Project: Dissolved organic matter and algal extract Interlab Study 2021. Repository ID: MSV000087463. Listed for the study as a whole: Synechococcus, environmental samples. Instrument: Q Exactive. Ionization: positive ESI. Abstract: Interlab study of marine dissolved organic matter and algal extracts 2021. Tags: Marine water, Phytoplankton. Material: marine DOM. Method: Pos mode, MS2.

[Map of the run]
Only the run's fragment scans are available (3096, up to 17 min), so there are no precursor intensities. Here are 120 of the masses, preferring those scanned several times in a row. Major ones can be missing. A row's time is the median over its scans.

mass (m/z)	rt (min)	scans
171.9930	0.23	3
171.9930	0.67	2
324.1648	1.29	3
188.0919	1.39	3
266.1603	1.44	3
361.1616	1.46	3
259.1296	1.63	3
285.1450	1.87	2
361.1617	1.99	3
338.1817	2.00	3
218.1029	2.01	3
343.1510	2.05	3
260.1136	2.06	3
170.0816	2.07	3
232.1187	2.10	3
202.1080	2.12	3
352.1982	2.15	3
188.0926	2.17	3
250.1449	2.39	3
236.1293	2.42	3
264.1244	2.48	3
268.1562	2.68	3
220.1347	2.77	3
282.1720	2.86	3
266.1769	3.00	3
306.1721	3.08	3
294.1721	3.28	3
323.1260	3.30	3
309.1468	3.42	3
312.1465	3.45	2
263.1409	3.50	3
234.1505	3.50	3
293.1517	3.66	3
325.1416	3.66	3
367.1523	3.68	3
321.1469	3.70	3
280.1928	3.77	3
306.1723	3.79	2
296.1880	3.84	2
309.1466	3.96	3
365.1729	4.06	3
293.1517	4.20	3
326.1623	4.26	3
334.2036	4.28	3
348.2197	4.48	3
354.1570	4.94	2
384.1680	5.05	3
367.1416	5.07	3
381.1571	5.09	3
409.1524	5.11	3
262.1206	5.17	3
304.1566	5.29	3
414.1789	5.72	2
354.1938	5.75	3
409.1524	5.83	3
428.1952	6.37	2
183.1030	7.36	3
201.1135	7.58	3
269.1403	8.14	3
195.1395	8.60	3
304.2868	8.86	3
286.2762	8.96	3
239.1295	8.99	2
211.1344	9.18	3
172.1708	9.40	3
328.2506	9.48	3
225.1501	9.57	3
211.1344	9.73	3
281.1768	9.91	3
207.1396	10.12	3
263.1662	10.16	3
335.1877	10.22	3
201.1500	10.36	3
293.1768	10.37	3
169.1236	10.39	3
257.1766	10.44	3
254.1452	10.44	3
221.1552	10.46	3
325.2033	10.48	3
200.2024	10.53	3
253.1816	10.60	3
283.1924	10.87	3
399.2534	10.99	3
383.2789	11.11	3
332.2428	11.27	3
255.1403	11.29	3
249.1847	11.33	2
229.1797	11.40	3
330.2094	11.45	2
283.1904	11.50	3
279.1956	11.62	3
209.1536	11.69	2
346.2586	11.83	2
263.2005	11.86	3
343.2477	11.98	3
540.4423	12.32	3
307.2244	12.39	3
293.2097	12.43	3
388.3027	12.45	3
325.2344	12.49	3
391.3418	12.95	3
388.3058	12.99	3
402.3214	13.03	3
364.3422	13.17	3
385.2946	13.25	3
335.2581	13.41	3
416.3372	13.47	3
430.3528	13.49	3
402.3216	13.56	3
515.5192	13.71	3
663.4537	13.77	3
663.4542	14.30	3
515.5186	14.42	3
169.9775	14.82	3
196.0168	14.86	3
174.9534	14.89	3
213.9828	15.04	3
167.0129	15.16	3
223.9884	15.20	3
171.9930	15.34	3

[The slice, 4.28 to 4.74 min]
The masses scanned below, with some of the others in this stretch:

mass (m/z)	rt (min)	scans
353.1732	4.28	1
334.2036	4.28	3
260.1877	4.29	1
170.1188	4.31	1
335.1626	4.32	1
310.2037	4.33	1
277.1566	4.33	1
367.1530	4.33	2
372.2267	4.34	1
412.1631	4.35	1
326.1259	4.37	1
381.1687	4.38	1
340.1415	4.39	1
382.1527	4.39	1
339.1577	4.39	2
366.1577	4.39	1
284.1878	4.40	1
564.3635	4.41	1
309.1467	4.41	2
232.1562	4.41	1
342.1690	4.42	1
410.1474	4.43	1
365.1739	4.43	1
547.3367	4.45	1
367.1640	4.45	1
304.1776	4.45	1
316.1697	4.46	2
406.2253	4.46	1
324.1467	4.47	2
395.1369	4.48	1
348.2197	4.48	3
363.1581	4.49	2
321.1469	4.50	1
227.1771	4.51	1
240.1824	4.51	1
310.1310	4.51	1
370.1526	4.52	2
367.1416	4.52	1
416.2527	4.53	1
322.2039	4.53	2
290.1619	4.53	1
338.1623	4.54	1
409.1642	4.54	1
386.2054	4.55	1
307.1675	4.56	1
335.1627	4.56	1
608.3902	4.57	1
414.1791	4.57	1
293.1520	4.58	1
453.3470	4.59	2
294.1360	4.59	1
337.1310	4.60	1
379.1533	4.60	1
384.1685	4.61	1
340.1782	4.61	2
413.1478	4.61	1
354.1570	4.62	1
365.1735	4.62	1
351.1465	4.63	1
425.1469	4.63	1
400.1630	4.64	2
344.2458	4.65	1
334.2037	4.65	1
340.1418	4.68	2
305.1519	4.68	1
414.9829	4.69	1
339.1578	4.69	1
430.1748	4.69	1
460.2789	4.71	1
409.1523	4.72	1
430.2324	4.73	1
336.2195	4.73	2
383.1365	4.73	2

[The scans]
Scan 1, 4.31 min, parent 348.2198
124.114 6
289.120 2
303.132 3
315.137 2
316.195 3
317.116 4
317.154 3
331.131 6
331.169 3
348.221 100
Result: Composition C20H30NO4+; not identified further.

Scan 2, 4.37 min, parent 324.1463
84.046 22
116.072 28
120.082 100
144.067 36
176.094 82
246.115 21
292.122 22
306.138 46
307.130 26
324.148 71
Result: Composition C16H22NO6+; not identified further. Estimated probability 1.00.
Assigned peaks:
84.046: C4H6NO+
116.072: C5H10NO2+
120.082: C8H10N+
144.067: C6H10NO3+
176.094: C7H14NO4+
246.115: C14H16NO3+ (C2H6O3 lost)
292.122: C15H18NO5+ (CH4O lost)
306.138: C16H20NO5+ (H2O lost)
324.148: C16H22NO6+ precursor

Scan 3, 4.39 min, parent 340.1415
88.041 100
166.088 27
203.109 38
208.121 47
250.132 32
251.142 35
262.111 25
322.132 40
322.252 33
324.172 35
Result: C16H22NO7+; most likely C16H21NO7 as [M+H]+. No structure assigned. Estimated probability 0.85.
Assigned peaks:
88.041: C3H6NO2+
166.088: C9H12NO2+
203.109: C13H15O2+
208.121: C8H18NO5+
262.111: C14H16NO4+ (C2H6O3 lost)
322.132: C16H20NO6+ (H2O lost)

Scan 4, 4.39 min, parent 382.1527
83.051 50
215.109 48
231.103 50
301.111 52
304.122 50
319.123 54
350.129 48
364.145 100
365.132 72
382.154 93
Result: Composition C18H24NO8+; not identified further. Estimated probability 1.00.
Assigned peaks:
83.051: C5H7O+
215.109: C14H15O2+
231.103: C14H15O3+
301.111: C17H17O5+
304.122: C16H18NO5+ (C2H6O3 lost)
364.145: C18H22NO7+ (H2O lost)
382.154: C18H24NO8+ precursor

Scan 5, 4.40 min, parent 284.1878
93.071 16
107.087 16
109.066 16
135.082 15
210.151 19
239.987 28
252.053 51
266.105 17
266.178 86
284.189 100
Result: Composition C15H26NO4+; not identified further. Estimated probability 1.00.
Assigned peaks:
93.071: C7H9+
107.087: C8H11+
109.066: C7H9O+
210.151: C12H20NO2+ (C3H6O2 lost)
266.178: C15H24NO3+ (H2O lost)
284.189: C15H26NO4+ precursor

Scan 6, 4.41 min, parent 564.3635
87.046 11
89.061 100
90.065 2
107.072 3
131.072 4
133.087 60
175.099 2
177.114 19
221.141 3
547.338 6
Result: [M+NH4]+ of dodecaethylene glycol (C24H50O13); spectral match. OCCOCCOCCOCCOCCOCCOCCOCCOCCOCCOCCOCCO. Class: Organic oxygen compounds / Organooxygen compounds.
Assigned peaks:
87.046: C4H7O2+
89.061: C4H9O2+ (piece *CCOCCO)
131.072: C6H11O3+
175.099: C8H15O4+
177.114: C8H17O4+ (piece *CCOCCOCCOCCO)
221.141: C10H21O5+ (piece *CCOCCOCCOCCOCCO)
547.338: C24H51O13+ (NH3 lost)

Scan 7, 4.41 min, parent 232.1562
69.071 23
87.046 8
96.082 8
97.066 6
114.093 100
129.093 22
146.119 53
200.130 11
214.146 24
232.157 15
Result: Composition C11H22NO4+; not identified further. Estimated probability 1.00. Class: Fatty Acyls.
Assigned peaks:
69.071: C5H9+
87.046: C4H7O2+
96.082: C6H10N+
97.066: C6H9O+
114.093: C6H12NO+
129.093: C7H13O2+
146.119: C7H16NO2+ (C4H6O2 lost)
200.130: C10H18NO3+ (CH4O lost)
214.146: C11H20NO3+ (H2O lost)
232.157: C11H22NO4+ precursor

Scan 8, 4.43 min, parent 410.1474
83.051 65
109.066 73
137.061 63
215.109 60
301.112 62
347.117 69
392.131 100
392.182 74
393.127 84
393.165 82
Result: Ion formula probably C19H24NO9+. Estimated probability 0.61.
Assigned peaks:
83.051: C5H7O+
109.066: C7H9O+
137.061: C8H9O2+
215.109: C14H15O2+
301.112: C17H17O5+
347.117: C18H19O7+ (CH5NO2 lost)

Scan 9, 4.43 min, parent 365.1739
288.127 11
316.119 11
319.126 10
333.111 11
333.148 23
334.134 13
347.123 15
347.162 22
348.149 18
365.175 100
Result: Ion formula probably C18H25N2O6+. Estimated probability 0.82.
Assigned peaks:
288.127: C16H18NO4+ (C2H7NO2 lost)
333.148: C17H21N2O5+ (CH4O lost)
334.134: C17H20NO6+ (CH5N lost)
347.162: C18H23N2O5+ (H2O lost)
348.149: C18H22NO6+ (NH3 lost)
365.175: C18H25N2O6+ precursor

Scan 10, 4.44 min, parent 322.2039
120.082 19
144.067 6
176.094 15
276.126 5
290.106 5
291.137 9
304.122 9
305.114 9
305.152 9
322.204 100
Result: Ion formula probably C18H28NO4+. Estimated probability 0.77.
Assigned peaks:
120.082: C8H10N+
144.067: C6H10NO3+
176.094: C7H14NO4+
322.204: C18H28NO4+ precursor

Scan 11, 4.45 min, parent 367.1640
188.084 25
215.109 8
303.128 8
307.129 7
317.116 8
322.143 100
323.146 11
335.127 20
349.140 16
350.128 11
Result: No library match. Candidate ion formulas, none certain: C16H23N4O6+ 0.11. Precursor loses CH3NO to 322.143.

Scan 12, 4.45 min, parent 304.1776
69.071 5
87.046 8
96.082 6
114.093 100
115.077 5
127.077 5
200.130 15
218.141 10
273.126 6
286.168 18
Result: C14H26NO6+; most likely C14H25NO6 as [M+H]+. No structure assigned. Estimated probability 0.95.
Assigned peaks:
69.071: C5H9+
87.046: C4H7O2+
96.082: C6H10N+
114.093: C6H12NO+
115.077: C6H11O2+
127.077: C7H11O2+
200.130: C10H18NO3+
218.141: C10H20NO4+ (C4H6O2 lost)
286.168: C14H24NO5+ (H2O lost)

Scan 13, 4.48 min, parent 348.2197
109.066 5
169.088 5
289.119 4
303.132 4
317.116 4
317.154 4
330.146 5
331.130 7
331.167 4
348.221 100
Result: Composition C20H30NO4+; not identified further. Estimated probability 0.99.
Assigned peaks:
109.066: C7H9O+
169.088: C9H13O3+
348.221: C20H30NO4+ precursor

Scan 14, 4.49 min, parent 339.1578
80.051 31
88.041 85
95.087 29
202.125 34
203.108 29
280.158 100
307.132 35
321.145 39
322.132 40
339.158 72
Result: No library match. Candidate ion formulas, none certain: C16H23N2O6+ 0.89. Top candidate: [M+H]+ of C16H22N2O6. Assuming C16H23N2O6+: fragments: 322.132 C16H20NO6+, 307.132 C15H19N2O5+, 280.158 C15H22NO4+, 203.108 C13H15O2+, 202.125 C13H16NO+, 95.087 C7H11+, 88.041 C3H6NO2+, 80.051 C5H6N+. Precursor loses NH3 to 322.132, CH4O to 307.132.

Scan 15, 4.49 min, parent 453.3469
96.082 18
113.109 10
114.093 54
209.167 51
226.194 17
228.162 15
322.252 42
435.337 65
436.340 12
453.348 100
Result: Composition C24H45N4O4+; not identified further. Estimated probability 0.99. Class: Lactams.
Assigned peaks:
96.082: C6H10N+
113.109: C6H13N2+
114.093: C6H12NO+
209.167: C12H21N2O+
226.194: C12H24N3O+
228.162: C12H22NO3+
322.252: C18H32N3O2+
435.337: C24H43N4O3+ (H2O lost)
453.348: C24H45N4O4+ precursor

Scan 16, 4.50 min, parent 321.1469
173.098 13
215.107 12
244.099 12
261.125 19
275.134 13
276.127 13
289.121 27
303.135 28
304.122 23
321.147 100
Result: Ion formula probably C16H21N2O5+. Estimated probability 0.59.
Assigned peaks:
173.098: C12H13O+
244.099: C14H14NO3+ (C2H7NO2 lost)
261.125: C14H17N2O3+ (C2H4O2 lost)
276.127: C15H18NO4+ (CH3NO lost)
289.121: C15H17N2O4+ (CH4O lost)
304.122: C16H18NO5+ (NH3 lost)
321.147: C16H21N2O5+ precursor

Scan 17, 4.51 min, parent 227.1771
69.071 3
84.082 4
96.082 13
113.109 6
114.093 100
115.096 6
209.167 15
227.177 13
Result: Composition C12H23N2O2+; not identified further. Estimated probability 0.98.
Assigned peaks:
84.082: C5H10N+
96.082: C6H10N+
113.109: C6H13N2+
114.093: C6H12NO+
209.167: C12H21N2O+ (H2O lost)
227.177: C12H23N2O2+ precursor

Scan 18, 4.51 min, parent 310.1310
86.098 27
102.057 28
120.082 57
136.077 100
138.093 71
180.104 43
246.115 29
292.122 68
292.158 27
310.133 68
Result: C15H20NO6+; most likely C15H19NO6 as [M+H]+. No structure assigned. Estimated probability 0.95.
Assigned peaks:
86.098: C5H12N+
102.057: C4H8NO2+
120.082: C8H10N+
136.077: C8H10NO+
138.093: C8H12NO+
180.104: C10H14NO2+
246.115: C14H16NO3+ (CH2O2 + H2O lost)
292.122: C15H18NO5+ (H2O lost)
310.133: C15H20NO6+ precursor

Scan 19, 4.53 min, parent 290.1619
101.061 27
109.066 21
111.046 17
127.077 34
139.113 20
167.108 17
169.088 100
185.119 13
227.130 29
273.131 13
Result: C13H24NO6+; most likely C13H20O6 as [M+NH4]+. No structure assigned. Estimated probability 0.91.
Assigned peaks:
101.061: C5H9O2+
109.066: C7H9O+
111.046: C6H7O2+
127.077: C7H11O2+
139.113: C9H15O+
167.108: C10H15O2+
169.088: C9H13O3+
185.119: C10H17O3+
227.130: C12H19O4+ (CH5NO2 lost)
Possible structures for C13H20O6 [M+NH4]+ (probability):
6,8-dioxotridecanedioic acid, O=C(O)CCCCC(=O)CC(=O)CCCCC(=O)O 5%
CCC1CC(=O)OC(C)CC(=O)OC(C)CC(=O)O1 3%
CC(C)(CC(=O)CC(=O)CC(C)(C)C(=O)O)C(=O)O (in silico) 3%
none of these 89%

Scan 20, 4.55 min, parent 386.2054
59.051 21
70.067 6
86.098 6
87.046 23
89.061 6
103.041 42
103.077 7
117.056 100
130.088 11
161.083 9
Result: C15H32NO10+; most likely C15H28O10 as [M+NH4]+. No structure assigned. Estimated probability 0.75.
Assigned peaks:
59.051: C3H7O+
87.046: C4H7O2+
89.061: C4H9O2+
103.041: C4H7O3+
103.077: C5H11O2+
117.056: C5H9O3+
161.083: C7H13O4+
Possible structures for C15H28O10 [M+NH4]+ (probability):
COC(=O)COCCOCCOCCOCCOCCOCC(=O)O 20%
none of these 80%

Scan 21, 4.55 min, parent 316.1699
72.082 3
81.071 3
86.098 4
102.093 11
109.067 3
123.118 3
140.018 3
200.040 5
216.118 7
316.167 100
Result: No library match. Formula: undetermined. Low-mass fragments fit 123.118 C9H15+, 109.067 C7H9O+, 102.093 C5H12NO+, 86.098 C5H12N+, 81.071 C6H9+.

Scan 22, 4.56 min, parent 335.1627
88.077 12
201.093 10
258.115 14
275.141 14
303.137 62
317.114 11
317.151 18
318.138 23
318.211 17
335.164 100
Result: Ion formula probably C17H23N2O5+. This ion alone may not settle the call. Estimated probability 0.50.
Assigned peaks:
88.077: C4H10NO+
201.093: C13H13O2+
258.115: C15H16NO3+ (C2H7NO2 lost)
275.141: C15H19N2O3+ (C2H4O2 lost)
303.137: C16H19N2O4+ (CH4O lost)
318.138: C17H20NO5+ (NH3 lost)
335.164: C17H23N2O5+ precursor

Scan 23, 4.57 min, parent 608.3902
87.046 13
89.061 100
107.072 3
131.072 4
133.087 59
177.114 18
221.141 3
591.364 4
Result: [M+NH4]+ of C26H54O14. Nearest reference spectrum HO-PEG13-OH, OCCOCCOCCOCCOCCOCCOCCOCCOCCOCCOCCOCCOCCO; the fit is partial, so an isomer is as likely.
Assigned peaks:
87.046: C4H7O2+
89.061: C4H9O2+
177.114: C8H17O4+
221.141: C10H21O5+

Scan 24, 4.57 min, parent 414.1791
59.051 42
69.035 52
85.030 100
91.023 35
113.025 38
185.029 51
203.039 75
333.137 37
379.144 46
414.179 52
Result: Composition C19H28NO9+; not identified further. Estimated probability 0.99.
Assigned peaks:
59.051: C3H7O+
69.035: C4H5O+
85.030: C4H5O2+
113.025: C5H5O3+
333.137: C18H21O6+
379.144: C19H23O8+ (H2O + NH3 lost)
414.179: C19H28NO9+ precursor

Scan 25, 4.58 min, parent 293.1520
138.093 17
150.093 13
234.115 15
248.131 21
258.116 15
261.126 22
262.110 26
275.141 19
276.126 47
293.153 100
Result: C15H21N2O4+; most likely C15H20N2O4 as [M+H]+. No structure assigned. Estimated probability 0.84.
Assigned peaks:
138.093: C8H12NO+
150.093: C9H12NO+
234.115: C13H16NO3+ (C2H5NO lost)
248.131: C14H18NO3+ (CH3NO lost)
258.116: C15H16NO3+ (H2O + NH3 lost)
261.126: C14H17N2O3+ (CH4O lost)
262.110: C14H16NO4+ (CH5N lost)
275.141: C15H19N2O3+ (H2O lost)
276.126: C15H18NO4+ (NH3 lost)
293.153: C15H21N2O4+ precursor
Possible structures for C15H20N2O4 [M+H]+ (probability):
Epiderstatin, CC1CC(C)C(O)=NC1=CC(=O)CC1CC(=O)N=C(O)C1 14%
Bripiodionen, CC(C)C1OC(=C2C(=O)C(CC(N)=O)N=C2O)C=CC1C 10%
none of these 76%

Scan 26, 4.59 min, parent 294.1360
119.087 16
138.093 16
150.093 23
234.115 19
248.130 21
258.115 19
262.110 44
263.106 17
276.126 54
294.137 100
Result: C15H20NO5+; most likely C15H19NO5 as [M+H]+. No structure assigned. Estimated probability 0.83.
Assigned peaks:
119.087: C9H11+
138.093: C8H12NO+
150.093: C9H12NO+
234.115: C13H16NO3+ (C2H4O2 lost)
248.130: C14H18NO3+ (CH2O2 lost)
258.115: C15H16NO3+ (2 H2O lost)
262.110: C14H16NO4+ (CH4O lost)
276.126: C15H18NO4+ (H2O lost)
294.137: C15H20NO5+ precursor

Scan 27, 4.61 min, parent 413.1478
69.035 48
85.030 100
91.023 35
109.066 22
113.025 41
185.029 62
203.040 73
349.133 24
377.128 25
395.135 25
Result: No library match. Candidate ion formulas, none certain: C20H21N4O6+ 0.28. Precursor loses 2 H2O to 377.128, CH2O2 + H2O to 349.133. Low-mass fragments fit 113.025 C5H5O3+, 109.066 C7H9O+, 85.030 C4H5O2+.

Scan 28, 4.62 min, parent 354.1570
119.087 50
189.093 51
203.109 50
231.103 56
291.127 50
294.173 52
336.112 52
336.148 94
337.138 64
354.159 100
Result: Composition C17H24NO7+; not identified further. Estimated probability 0.99.
Assigned peaks:
119.087: C9H11+
189.093: C12H13O2+
203.109: C13H15O2+
231.103: C14H15O3+
291.127: C16H19O5+ (CH5NO2 lost)
336.148: C17H22NO6+ (H2O lost)
354.159: C17H24NO7+ precursor

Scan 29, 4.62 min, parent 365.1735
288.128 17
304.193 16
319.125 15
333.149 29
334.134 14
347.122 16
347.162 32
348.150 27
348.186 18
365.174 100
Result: Ion formula probably C18H25N2O6+. Estimated probability 0.81.
Assigned peaks:
288.128: C16H18NO4+ (C2H7NO2 lost)
333.149: C17H21N2O5+ (CH4O lost)
347.162: C18H23N2O5+ (H2O lost)
365.174: C18H25N2O6+ precursor

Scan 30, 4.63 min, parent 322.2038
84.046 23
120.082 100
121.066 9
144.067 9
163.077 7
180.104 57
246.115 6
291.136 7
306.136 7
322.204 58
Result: C18H28NO4+; most likely C18H27NO4 as [M+H]+. No structure assigned. Estimated probability 0.87. Class: Carboxylic acids and derivatives.
Assigned peaks:
84.046: C4H6NO+
120.082: C8H10N+
121.066: C8H9O+
144.067: C6H10NO3+
163.077: C10H11O2+
180.104: C10H14NO2+
322.204: C18H28NO4+ precursor

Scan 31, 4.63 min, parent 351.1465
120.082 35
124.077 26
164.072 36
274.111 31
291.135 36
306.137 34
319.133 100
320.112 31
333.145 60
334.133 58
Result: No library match. Formula: undetermined. Low-mass fragments fit 124.077 C7H10NO+, 120.082 C8H10N+.

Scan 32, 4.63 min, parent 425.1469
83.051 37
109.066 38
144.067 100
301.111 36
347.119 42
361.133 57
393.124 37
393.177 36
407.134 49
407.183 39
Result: C20H25O10+; most likely C20H24O10 as [M+H]+. No structure assigned. Estimated probability 0.86.
Assigned peaks:
83.051: C5H7O+
109.066: C7H9O+
301.111: C17H17O5+
361.133: C19H21O7+ (CH2O2 + H2O lost)
393.124: C19H21O9+ (CH4O lost)

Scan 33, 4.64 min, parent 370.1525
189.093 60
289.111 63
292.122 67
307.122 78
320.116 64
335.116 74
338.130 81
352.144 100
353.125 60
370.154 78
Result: Composition C17H24NO8+; not identified further. Estimated probability 1.00.
Assigned peaks:
189.093: C12H13O2+
289.111: C16H17O5+
292.122: C15H18NO5+ (C2H6O3 lost)
307.122: C16H19O6+ (CH5NO2 lost)
320.116: C16H18NO6+
335.116: C17H19O7+ (H2O + NH3 lost)
352.144: C17H22NO7+ (H2O lost)
370.154: C17H24NO8+ precursor

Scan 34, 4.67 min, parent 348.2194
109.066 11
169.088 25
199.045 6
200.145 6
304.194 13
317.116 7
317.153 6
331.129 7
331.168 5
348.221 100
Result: Composition C20H30NO4+; not identified further. Estimated probability 0.96.
Assigned peaks:
109.066: C7H9O+
169.088: C9H13O3+
200.145: C14H18N+
304.194: C18H26NO3+ (C2H4O lost)
348.221: C20H30NO4+ precursor

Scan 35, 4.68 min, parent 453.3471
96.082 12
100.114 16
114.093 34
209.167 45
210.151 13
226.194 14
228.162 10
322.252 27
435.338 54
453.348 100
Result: Composition C24H45N4O4+; not identified further. Estimated probability 0.99. Class: Lactams.
Assigned peaks:
96.082: C6H10N+
100.114: C6H14N+
114.093: C6H12NO+
209.167: C12H21N2O+
210.151: C12H20NO2+
226.194: C12H24N3O+
228.162: C12H22NO3+
322.252: C18H32N3O2+
435.338: C24H43N4O3+ (H2O lost)
453.348: C24H45N4O4+ precursor

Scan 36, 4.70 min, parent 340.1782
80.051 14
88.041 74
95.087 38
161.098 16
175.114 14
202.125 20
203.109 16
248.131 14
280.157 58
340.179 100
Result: C17H26NO6+; most likely C17H25NO6 as [M+H]+. No structure assigned. Estimated probability 0.81. Class: Carboxylic acids and derivatives.
Assigned peaks:
80.051: C5H6N+
88.041: C3H6NO2+
95.087: C7H11+
161.098: C11H13O+
175.114: C12H15O+
202.125: C13H16NO+
203.109: C13H15O2+
248.131: C14H18NO3+ (C3H8O3 lost)
280.157: C15H22NO4+ (C2H4O2 lost)
340.179: C17H26NO6+ precursor

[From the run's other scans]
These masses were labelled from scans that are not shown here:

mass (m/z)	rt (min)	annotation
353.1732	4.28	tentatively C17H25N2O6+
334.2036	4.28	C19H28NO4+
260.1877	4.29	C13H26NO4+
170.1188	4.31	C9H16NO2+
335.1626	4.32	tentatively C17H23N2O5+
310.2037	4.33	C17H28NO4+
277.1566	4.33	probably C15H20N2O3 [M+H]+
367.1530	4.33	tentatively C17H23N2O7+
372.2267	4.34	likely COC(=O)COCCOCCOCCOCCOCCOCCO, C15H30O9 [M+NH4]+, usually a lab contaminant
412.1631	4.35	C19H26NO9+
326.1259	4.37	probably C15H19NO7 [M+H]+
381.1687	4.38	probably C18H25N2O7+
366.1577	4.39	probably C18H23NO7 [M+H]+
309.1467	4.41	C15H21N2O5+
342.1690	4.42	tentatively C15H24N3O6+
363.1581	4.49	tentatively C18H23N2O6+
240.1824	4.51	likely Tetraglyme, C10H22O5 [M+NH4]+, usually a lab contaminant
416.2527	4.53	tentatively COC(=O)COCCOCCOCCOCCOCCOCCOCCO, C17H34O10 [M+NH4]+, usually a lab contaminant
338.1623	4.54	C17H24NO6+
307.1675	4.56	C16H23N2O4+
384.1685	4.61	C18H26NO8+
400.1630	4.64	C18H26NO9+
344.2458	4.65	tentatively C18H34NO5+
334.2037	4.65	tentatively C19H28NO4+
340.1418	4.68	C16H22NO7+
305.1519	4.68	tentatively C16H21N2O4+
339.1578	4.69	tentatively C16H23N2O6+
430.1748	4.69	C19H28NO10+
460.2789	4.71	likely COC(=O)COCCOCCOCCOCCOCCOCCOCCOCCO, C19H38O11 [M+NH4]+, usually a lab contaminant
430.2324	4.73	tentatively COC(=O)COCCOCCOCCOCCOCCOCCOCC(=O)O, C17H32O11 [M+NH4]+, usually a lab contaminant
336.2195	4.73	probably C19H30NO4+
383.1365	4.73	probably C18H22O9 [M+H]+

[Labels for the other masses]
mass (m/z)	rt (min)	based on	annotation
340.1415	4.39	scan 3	probably C16H21NO7 [M+H]+
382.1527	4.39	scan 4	C18H24NO8+
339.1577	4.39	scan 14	not assigned
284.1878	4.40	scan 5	C15H26NO4+
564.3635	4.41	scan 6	putatively dodecaethylene glycol, C24H50O13 [M+NH4]+, usually a lab contaminant
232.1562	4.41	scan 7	C11H22NO4+
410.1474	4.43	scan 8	tentatively C19H24NO9+
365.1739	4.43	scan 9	tentatively C18H25N2O6+
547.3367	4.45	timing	probably [M+H]+ of the molecule that gives 564.3635 (putatively dodecaethylene glycol), usually a lab contaminant
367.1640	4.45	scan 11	not assigned
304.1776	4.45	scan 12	probably C14H25NO6 [M+H]+
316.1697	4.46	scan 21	not assigned
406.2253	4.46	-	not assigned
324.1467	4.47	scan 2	C16H22NO6+
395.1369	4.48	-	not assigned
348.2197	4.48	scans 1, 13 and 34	probably C20H30NO4+
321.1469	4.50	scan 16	tentatively C16H21N2O5+
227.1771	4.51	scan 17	C12H23N2O2+
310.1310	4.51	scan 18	probably C15H19NO6 [M+H]+
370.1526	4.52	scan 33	C17H24NO8+
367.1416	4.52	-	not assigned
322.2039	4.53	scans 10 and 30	probably C18H27NO4 [M+H]+
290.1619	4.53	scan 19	probably C13H20O6 [M+NH4]+
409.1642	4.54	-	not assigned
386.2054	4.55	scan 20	probably C15H28O10 [M+NH4]+
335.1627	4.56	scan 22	tentatively C17H23N2O5+
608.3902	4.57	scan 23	tentatively HO-PEG13-OH or an isomer, C26H54O14 [M+NH4]+, usually a lab contaminant
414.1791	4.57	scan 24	C19H28NO9+
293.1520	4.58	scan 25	probably C15H20N2O4 [M+H]+
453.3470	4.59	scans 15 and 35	C24H45N4O4+
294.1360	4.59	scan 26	probably C15H19NO5 [M+H]+
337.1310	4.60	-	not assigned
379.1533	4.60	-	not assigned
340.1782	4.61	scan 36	probably C17H25NO6 [M+H]+
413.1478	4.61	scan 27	not assigned
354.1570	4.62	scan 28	C17H24NO7+
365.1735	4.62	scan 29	tentatively C18H25N2O6+
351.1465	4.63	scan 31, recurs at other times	not assigned (perhaps background, or a peak's tail)
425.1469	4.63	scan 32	probably C20H24O10 [M+H]+
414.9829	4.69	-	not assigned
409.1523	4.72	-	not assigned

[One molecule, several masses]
- At 4.41 min, 2 masses probably come from one molecule, putatively dodecaethylene glycol (C24H50O13), usually a lab contaminant: 564.3635 [M+NH4]+ and 547.3367 [M+H]+.